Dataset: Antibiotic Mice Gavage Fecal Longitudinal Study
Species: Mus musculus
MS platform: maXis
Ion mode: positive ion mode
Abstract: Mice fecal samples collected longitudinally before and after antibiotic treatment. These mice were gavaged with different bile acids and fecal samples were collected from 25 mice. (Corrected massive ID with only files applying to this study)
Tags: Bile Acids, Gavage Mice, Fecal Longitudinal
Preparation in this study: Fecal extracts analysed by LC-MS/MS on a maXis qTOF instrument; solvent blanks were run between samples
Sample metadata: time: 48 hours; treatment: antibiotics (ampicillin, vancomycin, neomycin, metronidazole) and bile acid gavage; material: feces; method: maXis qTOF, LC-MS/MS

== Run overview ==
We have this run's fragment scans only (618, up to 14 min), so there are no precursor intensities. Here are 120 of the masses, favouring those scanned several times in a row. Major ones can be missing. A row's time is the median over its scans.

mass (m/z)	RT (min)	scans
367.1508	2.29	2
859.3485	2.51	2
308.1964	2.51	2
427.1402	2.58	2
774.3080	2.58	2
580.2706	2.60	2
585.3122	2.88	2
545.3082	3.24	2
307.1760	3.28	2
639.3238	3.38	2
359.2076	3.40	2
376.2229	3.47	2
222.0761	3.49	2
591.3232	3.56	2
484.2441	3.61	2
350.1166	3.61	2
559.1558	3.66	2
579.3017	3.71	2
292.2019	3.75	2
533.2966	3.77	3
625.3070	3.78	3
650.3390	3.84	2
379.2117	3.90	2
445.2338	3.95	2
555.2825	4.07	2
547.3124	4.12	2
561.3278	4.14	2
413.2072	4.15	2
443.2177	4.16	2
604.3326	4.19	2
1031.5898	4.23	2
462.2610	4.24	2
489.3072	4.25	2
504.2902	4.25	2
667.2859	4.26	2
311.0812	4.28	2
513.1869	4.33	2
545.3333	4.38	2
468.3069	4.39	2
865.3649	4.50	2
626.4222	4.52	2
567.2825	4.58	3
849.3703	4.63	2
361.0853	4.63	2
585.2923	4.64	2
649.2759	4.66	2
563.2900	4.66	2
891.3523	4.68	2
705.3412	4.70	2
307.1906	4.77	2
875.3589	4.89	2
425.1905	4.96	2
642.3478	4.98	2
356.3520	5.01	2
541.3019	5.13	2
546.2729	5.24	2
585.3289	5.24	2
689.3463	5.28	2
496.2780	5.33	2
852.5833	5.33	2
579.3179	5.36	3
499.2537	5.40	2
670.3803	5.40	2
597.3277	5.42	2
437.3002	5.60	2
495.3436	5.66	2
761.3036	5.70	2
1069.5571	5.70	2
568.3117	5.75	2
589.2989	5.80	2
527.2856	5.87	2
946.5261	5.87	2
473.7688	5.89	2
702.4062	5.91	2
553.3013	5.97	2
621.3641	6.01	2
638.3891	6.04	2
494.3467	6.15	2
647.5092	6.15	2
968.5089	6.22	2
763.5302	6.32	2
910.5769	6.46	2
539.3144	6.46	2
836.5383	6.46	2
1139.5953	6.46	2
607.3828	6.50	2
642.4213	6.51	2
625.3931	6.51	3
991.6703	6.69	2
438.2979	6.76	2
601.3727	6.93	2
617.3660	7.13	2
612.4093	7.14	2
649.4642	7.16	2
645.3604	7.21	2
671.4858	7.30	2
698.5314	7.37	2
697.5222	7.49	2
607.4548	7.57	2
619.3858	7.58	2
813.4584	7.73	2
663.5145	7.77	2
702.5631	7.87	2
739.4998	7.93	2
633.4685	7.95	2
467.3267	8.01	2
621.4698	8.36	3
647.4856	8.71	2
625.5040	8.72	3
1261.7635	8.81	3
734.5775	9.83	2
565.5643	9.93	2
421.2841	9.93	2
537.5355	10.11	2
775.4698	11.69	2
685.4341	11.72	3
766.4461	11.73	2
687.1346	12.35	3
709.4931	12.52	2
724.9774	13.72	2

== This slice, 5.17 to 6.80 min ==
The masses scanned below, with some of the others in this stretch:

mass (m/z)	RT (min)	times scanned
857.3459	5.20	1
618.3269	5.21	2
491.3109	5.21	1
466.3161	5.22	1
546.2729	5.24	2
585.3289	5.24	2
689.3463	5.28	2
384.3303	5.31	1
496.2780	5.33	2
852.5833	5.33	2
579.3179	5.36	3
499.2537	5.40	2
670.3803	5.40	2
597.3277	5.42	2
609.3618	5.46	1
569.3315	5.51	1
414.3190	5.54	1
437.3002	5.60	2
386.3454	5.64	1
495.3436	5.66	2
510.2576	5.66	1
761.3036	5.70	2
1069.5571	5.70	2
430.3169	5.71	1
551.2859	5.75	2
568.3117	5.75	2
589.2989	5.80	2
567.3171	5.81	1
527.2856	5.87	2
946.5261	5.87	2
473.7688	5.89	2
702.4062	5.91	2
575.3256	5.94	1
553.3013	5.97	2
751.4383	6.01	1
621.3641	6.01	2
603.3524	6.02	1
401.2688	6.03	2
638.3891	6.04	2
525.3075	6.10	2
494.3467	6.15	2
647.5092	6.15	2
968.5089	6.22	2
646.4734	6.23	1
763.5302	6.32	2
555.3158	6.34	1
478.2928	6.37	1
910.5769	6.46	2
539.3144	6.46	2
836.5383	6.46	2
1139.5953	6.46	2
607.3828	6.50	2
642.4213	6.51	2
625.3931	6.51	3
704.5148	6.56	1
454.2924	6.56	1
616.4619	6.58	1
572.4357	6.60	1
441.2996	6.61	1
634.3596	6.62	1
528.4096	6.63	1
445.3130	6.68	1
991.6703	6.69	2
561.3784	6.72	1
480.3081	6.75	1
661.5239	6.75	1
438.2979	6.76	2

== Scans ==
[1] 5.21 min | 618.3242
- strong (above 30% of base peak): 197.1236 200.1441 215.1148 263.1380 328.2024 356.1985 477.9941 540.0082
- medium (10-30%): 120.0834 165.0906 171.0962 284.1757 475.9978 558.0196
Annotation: No confident formula. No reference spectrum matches.

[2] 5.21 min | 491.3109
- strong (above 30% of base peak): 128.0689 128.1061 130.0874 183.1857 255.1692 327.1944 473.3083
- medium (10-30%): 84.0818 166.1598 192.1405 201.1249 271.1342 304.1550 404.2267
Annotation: Best ion formula, uncertain: C27H43N2O6+. This scan alone may not settle the call. Estimated probability 0.79.
Assigned peaks: 327.1944 C21H27O3+; 304.1550 C17H22NO4+; 271.1342 C17H19O3+; 255.1692 C13H23N2O3+; 183.1857 C11H23N2+; 166.1598 C11H20N+; 128.1061 C7H14NO+
Candidates for C27H42N2O6 [M+H]+, with the chance of each: CC12CCC(=O)C=C1CCC1C2C(O)CC2(C)C1CCC2(O)C(=O)COC(=O)C(N)CCCCN, p=0.15; something else, p=0.85

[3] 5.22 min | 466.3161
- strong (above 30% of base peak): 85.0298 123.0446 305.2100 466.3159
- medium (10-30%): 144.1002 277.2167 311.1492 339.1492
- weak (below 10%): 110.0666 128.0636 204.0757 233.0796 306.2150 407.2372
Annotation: Best ion formula, uncertain: C26H44NO6+. Estimated probability 0.79.
Assigned peaks: 466.3159 precursor; 311.1492 C16H23O6+; 305.2100 C19H29O3+; 277.2167 C18H29O2+; 233.0796 C13H13O4+; 123.0446 C7H7O2+

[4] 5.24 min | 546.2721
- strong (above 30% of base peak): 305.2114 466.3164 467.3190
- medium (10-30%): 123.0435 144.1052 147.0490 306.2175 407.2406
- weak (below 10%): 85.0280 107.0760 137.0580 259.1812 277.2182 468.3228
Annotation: C26H44NO9S+; most likely C26H43NO9S as [M+H]+. No structure assigned. Estimated probability 0.92.
Assigned peaks: 466.3164 C26H44NO6+ (SO3 lost); 407.2406 C23H35O6+; 305.2114 C19H29O3+; 277.2182 C15H33O2S+; 123.0435 C7H7O2+; 85.0280 C4H5O2+
Candidates for C26H43NO9S [M+H]+, with the chance of each: C[N+](C)(C)CC(CC(=O)[O-])OC(=O)CCCCCCCCCCCCc1cc(O)cc(OS(=O)(=O)O)c1 (in silico), p=0.22; something else, p=0.78

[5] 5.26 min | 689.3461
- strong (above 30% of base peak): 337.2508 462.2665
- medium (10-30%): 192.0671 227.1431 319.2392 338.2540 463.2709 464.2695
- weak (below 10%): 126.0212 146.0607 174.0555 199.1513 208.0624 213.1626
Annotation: Best ion formula, uncertain: C36H53N2O9S+. Estimated probability 0.53.
Assigned peaks: 227.1431 C16H19O+; 213.1626 C16H21+; 199.1513 C12H23S+; 192.0671 C13H8N2+•; 174.0555 C10H8NO2+; 146.0607 C9H8NO+; 126.0212 C2H8NO3S+
Candidates for C36H52N2O9S [M+H]+, with the chance of each: CC(CCC(=O)NCCS(=O)(=O)O)C1CCC2C3C(O)CC4CC(OC(=O)CC5C(=O)Nc6ccccc65)CCC4(C)C3CC(O)C12C (in silico), p=0.16; something else, p=0.84

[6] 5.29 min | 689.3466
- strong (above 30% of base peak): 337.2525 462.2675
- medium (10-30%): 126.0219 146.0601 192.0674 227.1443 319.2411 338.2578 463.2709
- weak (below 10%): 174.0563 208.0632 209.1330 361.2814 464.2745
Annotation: Best ion formula, uncertain: C36H53N2O9S+. Estimated probability 0.53.
Assigned peaks: 209.1330 C16H17+; 208.0632 C7H14NO4S+; 146.0601 C9H8NO+; 126.0219 C2H8NO3S+
Candidates for C36H52N2O9S [M+H]+, with the chance of each: CC(CCC(=O)NCCS(=O)(=O)O)C1CCC2C3C(O)CC4CC(OC(=O)CC5C(=O)Nc6ccccc65)CCC4(C)C3CC(O)C12C (in silico), p=0.16; something else, p=0.84

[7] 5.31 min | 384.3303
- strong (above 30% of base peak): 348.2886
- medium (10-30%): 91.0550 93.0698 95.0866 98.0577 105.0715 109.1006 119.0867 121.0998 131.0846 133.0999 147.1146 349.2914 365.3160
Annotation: Small ions: 131.0846 C10H11+, 109.1006 C8H13+, 93.0698 C7H9+, 91.0550 C7H7+. Possible markers: 91.0550 (benzyl or tropylium). No confident formula. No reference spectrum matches.

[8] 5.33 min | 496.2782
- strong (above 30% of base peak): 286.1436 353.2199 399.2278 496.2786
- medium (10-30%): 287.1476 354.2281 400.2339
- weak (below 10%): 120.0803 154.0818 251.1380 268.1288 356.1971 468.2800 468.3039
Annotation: Best ion formula, uncertain: C26H39N3NaO5+. This ion alone may not settle the call. Estimated probability 0.63.
Assigned peaks: 496.2786 precursor; 468.2800 C25H39N3NaO4+ (CO lost); 399.2278 C23H31N2O4+ (C3H8NNaO lost); 354.2281 C19H32NO5+; 286.1436 C17H20NO3+; 251.1380 C13H19N2O3+; 154.0818 C3H12N3O4+; 120.0803 C8H10N+

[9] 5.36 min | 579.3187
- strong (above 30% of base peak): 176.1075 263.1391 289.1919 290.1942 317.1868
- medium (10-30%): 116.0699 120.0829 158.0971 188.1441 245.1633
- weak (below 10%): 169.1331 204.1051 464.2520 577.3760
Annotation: C32H43N4O6+; most likely C32H42N4O6 as [M+H]+. No structure assigned. Estimated probability 0.80.
Assigned peaks: 464.2520 C27H34N3O4+; 317.1868 C18H25N2O3+; 289.1919 C17H25N2O2+; 263.1391 C14H19N2O3+; 245.1633 C15H21N2O+; 188.1441 C13H18N+; 176.1075 C11H14NO+; 169.1331 C9H17N2O+; 158.0971 C11H12N+; 116.0699 C5H10NO2+

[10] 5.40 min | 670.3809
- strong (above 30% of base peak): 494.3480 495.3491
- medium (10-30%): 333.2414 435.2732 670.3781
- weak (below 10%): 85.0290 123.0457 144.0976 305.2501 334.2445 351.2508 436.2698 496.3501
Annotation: C34H56NO12+; most likely C34H55NO12 as [M+H]+. No structure assigned. Estimated probability 0.90.
Assigned peaks: 670.3781 precursor; 494.3480 C28H48NO6+; 435.2732 C25H39O6+; 333.2414 C21H33O3+
Candidates for C34H55NO12 [M+H]+, with the chance of each: C[N+](C)(C)CC(CC(=O)[O-])OC(=O)CCCCCCCCCCCCCCc1cc(O)cc(OC2OC(C(=O)O)C(O)C(O)C2O)c1 (in silico), p=0.22; something else, p=0.78

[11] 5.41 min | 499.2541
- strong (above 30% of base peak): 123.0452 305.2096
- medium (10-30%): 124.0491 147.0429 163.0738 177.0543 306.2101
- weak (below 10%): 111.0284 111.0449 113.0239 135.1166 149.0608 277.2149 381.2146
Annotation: Ion formula C25H39O10+; adduct and structure open. This scan alone may not settle the call.

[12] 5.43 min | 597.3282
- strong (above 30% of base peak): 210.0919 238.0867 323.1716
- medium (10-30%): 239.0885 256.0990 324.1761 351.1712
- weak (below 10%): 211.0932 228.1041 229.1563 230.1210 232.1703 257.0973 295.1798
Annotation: Best ion formula, uncertain: C32H45N4O7+. This ion alone may not settle the call. Estimated probability 0.66.
Assigned peaks: 351.1712 C21H23N2O3+; 323.1716 C15H23N4O4+; 295.1798 C19H23N2O+; 257.0973 C19H13O+; 256.0990 C18H12N2+•; 238.0867 C15H12NO2+; 232.1703 C15H22NO+; 210.0919 C14H12NO+

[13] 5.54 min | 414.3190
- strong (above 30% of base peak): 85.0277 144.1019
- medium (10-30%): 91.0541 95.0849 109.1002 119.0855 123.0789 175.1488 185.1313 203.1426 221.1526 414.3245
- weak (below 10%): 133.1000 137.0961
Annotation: Level 3: CAR 16:1;O | C23H43NO5 | [M+H]+.
Assigned peaks: 414.3245 precursor; 221.1526 C14H21O2+; 203.1426 C14H19O+; 185.1313 C14H17+; 175.1488 C13H19+; 144.1019 C7H14NO2+; 137.0961 C9H13O+; 133.1000 C10H13+; 119.0855 C9H11+; 109.1002 C8H13+; 95.0849 C7H11+; 91.0541 C7H7+; 85.0277 C4H5O2+

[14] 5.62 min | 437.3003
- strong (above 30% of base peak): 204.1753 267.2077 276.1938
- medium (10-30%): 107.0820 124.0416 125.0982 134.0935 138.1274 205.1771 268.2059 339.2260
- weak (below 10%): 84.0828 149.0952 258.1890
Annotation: Best ion formula, uncertain: C24H41N2O5+. Estimated probability 0.66.
Assigned peaks: 339.2260 C18H31N2O4+ (C6H10O lost); 276.1938 C17H26NO2+; 267.2077 C15H27N2O2+; 204.1753 C14H22N+; 149.0952 C10H13O+; 138.1274 C9H16N+; 107.0820 C3H11N2O2+

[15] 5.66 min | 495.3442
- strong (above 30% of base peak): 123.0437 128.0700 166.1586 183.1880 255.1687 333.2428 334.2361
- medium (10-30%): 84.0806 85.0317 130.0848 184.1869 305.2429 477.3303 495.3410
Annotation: Best ion formula, uncertain: C27H47N2O6+. This scan alone may not settle the call. Estimated probability 0.81.
Assigned peaks: 495.3410 precursor; 477.3303 C27H45N2O5+ (H2O lost); 334.2361 C20H32NO3+; 333.2428 C21H33O3+; 305.2429 C15H33N2O4+; 255.1687 C13H23N2O3+; 166.1586 C11H20N+; 128.0700 C6H10NO2+; 123.0437 C7H7O2+; 84.0806 C5H10N+

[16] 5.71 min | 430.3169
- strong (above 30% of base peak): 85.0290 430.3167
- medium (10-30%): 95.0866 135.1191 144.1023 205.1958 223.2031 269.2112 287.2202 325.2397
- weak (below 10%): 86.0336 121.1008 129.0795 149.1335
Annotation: acylcarnitine; CAR 16:1;O2; C23H43NO6; [M+H]+. Only the carbons, unsaturation and extra oxygens of the chain are known.
Assigned peaks: 430.3167 precursor; 325.2397 C22H31NO+•; 287.2202 C16H31O4+; 269.2112 C16H29O3+; 205.1958 C15H25+; 144.1023 C7H14NO2+; 121.1008 C9H13+; 85.0290 C4H5O2+

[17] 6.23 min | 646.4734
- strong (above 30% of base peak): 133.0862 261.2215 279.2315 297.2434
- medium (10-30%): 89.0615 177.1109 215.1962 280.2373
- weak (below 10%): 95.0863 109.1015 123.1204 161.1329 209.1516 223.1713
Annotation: C31H68NO12+; most likely C31H64O12 as [M+NH4]+. No structure assigned. Estimated probability 0.92.
Assigned peaks: 297.2434 C18H33O3+; 279.2315 C18H31O2+; 261.2215 C18H29O+; 177.1109 C8H17O4+; 161.1329 C12H17+; 133.0862 C6H13O3+; 109.1015 C8H13+; 95.0863 C7H11+
Candidates for C31H64O12 [M+NH4]+, with the chance of each: CCCCCCCCCOCCOCCOCCOCCOCCOCCOCCOCCOCCOCCOCCO, p=0.40; something else, p=0.60

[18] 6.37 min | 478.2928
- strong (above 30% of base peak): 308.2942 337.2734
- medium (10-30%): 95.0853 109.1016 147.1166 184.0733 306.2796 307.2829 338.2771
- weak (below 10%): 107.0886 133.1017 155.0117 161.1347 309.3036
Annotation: Ion formula C23H45NO7P+; adduct and structure open. Estimated probability 1.00. Class: Glycerophospholipids.
Assigned peaks: 337.2734 C21H37O3+; 308.2942 C20H38NO+; 306.2796 C20H36NO+; 184.0733 C5H15NO4P+; 147.1166 C11H15+; 133.1017 C10H13+; 109.1016 C8H13+; 95.0853 C7H11+

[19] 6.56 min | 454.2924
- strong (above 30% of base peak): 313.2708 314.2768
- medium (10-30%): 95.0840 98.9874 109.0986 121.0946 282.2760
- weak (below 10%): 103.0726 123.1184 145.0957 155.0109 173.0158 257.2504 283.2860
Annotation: LPE 16:0, C21H44NO7P, [M+H]+; lysophosphatidylethanolamine by its class-specific fragments.
Assigned peaks: 155.0109 C3H8O5P+

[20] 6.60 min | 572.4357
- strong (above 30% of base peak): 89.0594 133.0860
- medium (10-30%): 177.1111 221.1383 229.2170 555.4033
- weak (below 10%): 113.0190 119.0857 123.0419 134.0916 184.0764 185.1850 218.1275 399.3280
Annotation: C28H62NO10+; most likely C28H58O10 as [M+NH4]+. No structure assigned. Estimated probability 0.74.
Assigned peaks: 229.2170 C14H29O2+; 221.1383 C10H21O5+; 184.0764 C12H10NO+; 177.1111 C8H17O4+; 133.0860 C6H13O3+; 119.0857 C9H11+; 89.0594 C4H9O2+

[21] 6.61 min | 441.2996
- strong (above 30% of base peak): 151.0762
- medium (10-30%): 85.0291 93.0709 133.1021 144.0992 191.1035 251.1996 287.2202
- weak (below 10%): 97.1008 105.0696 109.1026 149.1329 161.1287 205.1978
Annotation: Best ion formula, uncertain: C28H41O4+.

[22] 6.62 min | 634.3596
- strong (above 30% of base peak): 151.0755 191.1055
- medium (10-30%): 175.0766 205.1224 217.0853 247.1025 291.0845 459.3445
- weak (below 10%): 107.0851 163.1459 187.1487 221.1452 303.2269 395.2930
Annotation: Best ion formula, uncertain: C34H52NO10+. This scan alone may not settle the call. Estimated probability 0.77.
Assigned peaks: 459.3445 C29H47O4+; 395.2930 C27H39O2+; 291.0845 C15H15O6+; 217.0853 C13H13O3+; 205.1224 C13H17O2+; 191.1055 C12H15O2+; 187.1487 C14H19+; 151.0755 C9H11O2+; 107.0851 C8H11+

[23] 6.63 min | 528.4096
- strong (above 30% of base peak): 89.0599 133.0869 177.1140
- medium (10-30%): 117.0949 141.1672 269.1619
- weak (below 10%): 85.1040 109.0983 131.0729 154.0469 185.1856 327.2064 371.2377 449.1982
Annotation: Best ion formula, uncertain: C26H58NO9+.

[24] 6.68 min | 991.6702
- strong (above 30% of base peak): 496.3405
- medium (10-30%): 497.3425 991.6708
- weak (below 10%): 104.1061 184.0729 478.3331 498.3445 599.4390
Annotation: Ion formula C48H101N2O14P2+; adduct and structure open. Estimated probability 0.98. Class: Glycerophospholipids.
Assigned peaks: 991.6708 precursor; 184.0729 C5H15NO4P+; 104.1061 C5H14NO+

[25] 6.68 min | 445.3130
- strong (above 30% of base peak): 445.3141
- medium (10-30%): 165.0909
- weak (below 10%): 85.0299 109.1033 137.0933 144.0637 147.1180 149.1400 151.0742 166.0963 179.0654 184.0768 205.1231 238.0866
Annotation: Best ion formula, uncertain: C22H46NaO7+. This ion alone may not settle the call. Estimated probability 0.58.
Assigned peaks: 445.3141 precursor; 205.1231 C13H17O2+; 165.0909 C10H13O2+; 151.0742 C9H11O2+; 137.0933 C7H14NaO+

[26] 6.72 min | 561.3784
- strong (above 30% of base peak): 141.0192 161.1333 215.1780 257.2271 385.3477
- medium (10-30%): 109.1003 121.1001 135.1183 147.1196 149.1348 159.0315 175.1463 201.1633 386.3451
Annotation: Best ion formula, uncertain: C33H53O7+. This scan alone may not settle the call.

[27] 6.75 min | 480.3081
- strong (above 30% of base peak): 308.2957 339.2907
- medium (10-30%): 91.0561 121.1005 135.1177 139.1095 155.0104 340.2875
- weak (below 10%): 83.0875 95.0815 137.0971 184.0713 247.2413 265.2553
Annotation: Ion formula C23H47NO7P+; adduct and structure open. Estimated probability 1.00. Class: Glycerophospholipids.
Assigned peaks: 339.2907 C21H39O3+; 308.2957 C20H38NO+; 247.2413 C18H31+; 155.0104 C3H8O5P+; 121.1005 C9H13+

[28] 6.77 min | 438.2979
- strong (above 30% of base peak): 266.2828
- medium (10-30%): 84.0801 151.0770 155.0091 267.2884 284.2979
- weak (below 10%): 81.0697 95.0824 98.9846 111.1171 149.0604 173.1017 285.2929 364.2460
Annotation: A weak lead: LPE O-16:1, C21H44NO6P, [M+H]+. This scan alone may not settle the call. Estimated probability 0.69.
Assigned peaks: 266.2828 C18H36N+; 155.0091 C3H8O5P+; 149.0604 C9H9O2+; 111.1171 C8H15+; 98.9846 H4O4P+; 84.0801 C5H10N+

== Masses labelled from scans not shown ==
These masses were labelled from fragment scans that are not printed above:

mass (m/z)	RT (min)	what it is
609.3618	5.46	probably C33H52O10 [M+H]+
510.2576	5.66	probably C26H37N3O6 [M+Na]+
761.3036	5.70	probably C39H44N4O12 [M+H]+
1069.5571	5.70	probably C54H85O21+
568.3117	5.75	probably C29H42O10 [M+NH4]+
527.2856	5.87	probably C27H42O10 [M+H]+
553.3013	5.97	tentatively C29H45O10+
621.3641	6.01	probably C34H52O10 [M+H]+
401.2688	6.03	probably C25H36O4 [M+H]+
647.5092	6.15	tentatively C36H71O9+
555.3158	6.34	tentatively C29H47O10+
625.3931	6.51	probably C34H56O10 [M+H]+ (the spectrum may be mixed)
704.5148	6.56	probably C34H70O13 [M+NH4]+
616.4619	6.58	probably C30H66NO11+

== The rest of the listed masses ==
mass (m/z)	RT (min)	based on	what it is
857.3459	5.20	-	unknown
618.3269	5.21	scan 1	unknown
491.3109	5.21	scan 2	tentatively C27H43N2O6+
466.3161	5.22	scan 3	tentatively C26H44NO6+
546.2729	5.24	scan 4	probably C26H43NO9S [M+H]+
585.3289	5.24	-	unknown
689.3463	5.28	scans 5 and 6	tentatively C36H53N2O9S+
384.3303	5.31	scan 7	unknown
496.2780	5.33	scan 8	tentatively C26H39N3NaO5+
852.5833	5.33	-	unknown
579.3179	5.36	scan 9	probably C32H42N4O6 [M+H]+
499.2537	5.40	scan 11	probably C25H39O10+
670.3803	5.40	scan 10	probably C34H55NO12 [M+H]+
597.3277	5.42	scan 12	tentatively C32H45N4O7+
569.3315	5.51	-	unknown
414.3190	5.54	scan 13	CAR 16:1;O, C23H43NO5 [M+H]+
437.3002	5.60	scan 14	tentatively C24H41N2O5+
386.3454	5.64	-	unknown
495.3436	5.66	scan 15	tentatively C27H47N2O6+
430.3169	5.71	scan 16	CAR 16:1;O2, C23H43NO6 [M+H]+
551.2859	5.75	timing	probably [M+H]+ of the molecule that gives 568.3117 (C29H42O10)
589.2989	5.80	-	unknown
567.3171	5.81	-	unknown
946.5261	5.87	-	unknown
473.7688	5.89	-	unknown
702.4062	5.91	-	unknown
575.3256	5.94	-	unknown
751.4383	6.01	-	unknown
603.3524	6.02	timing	probably [M+H-H2O]+ of the molecule that gives 621.3641 (C34H52O10)
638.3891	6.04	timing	probably [M+NH4]+ of the molecule that gives 621.3641 (C34H52O10)
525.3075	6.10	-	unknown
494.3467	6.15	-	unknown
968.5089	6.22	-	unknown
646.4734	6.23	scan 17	probably C31H64O12 [M+NH4]+
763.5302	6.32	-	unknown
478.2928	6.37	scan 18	C23H45NO7P+
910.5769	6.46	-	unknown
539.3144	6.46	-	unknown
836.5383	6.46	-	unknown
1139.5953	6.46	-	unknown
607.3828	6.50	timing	probably [M+H-H2O]+ of the molecule that gives 625.3931 (C34H56O10)
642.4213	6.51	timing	probably [M+NH4]+ of the molecule that gives 625.3931 (C34H56O10)
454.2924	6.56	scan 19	LPE 16:0, C21H44NO7P [M+H]+
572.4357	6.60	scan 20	probably C28H58O10 [M+NH4]+
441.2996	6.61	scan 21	tentatively C28H41O4+
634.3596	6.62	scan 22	tentatively C34H52NO10+
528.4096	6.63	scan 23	tentatively C26H58NO9+
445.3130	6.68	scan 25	tentatively C22H46NaO7+
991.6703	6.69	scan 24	C48H101N2O14P2+
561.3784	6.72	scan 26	tentatively C33H53O7+
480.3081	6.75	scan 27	C23H47NO7P+
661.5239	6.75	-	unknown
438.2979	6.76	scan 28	tentatively LPE O-16:1, C21H44NO6P [M+H]+

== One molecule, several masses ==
- At 5.75 min, 2 masses probably come from one molecule, C29H42O10: 568.3117 [M+NH4]+ and 551.2859 [M+H]+.
- At 6.01 min, 3 masses probably come from one molecule, C34H52O10: 621.3641 [M+H]+, 638.3891 [M+NH4]+ and 603.3524 [M+H-H2O]+.
- At 6.51 min, 3 masses probably come from one molecule, C34H56O10: 625.3931 [M+H]+, 642.4213 [M+NH4]+ and 607.3828 [M+H-H2O]+.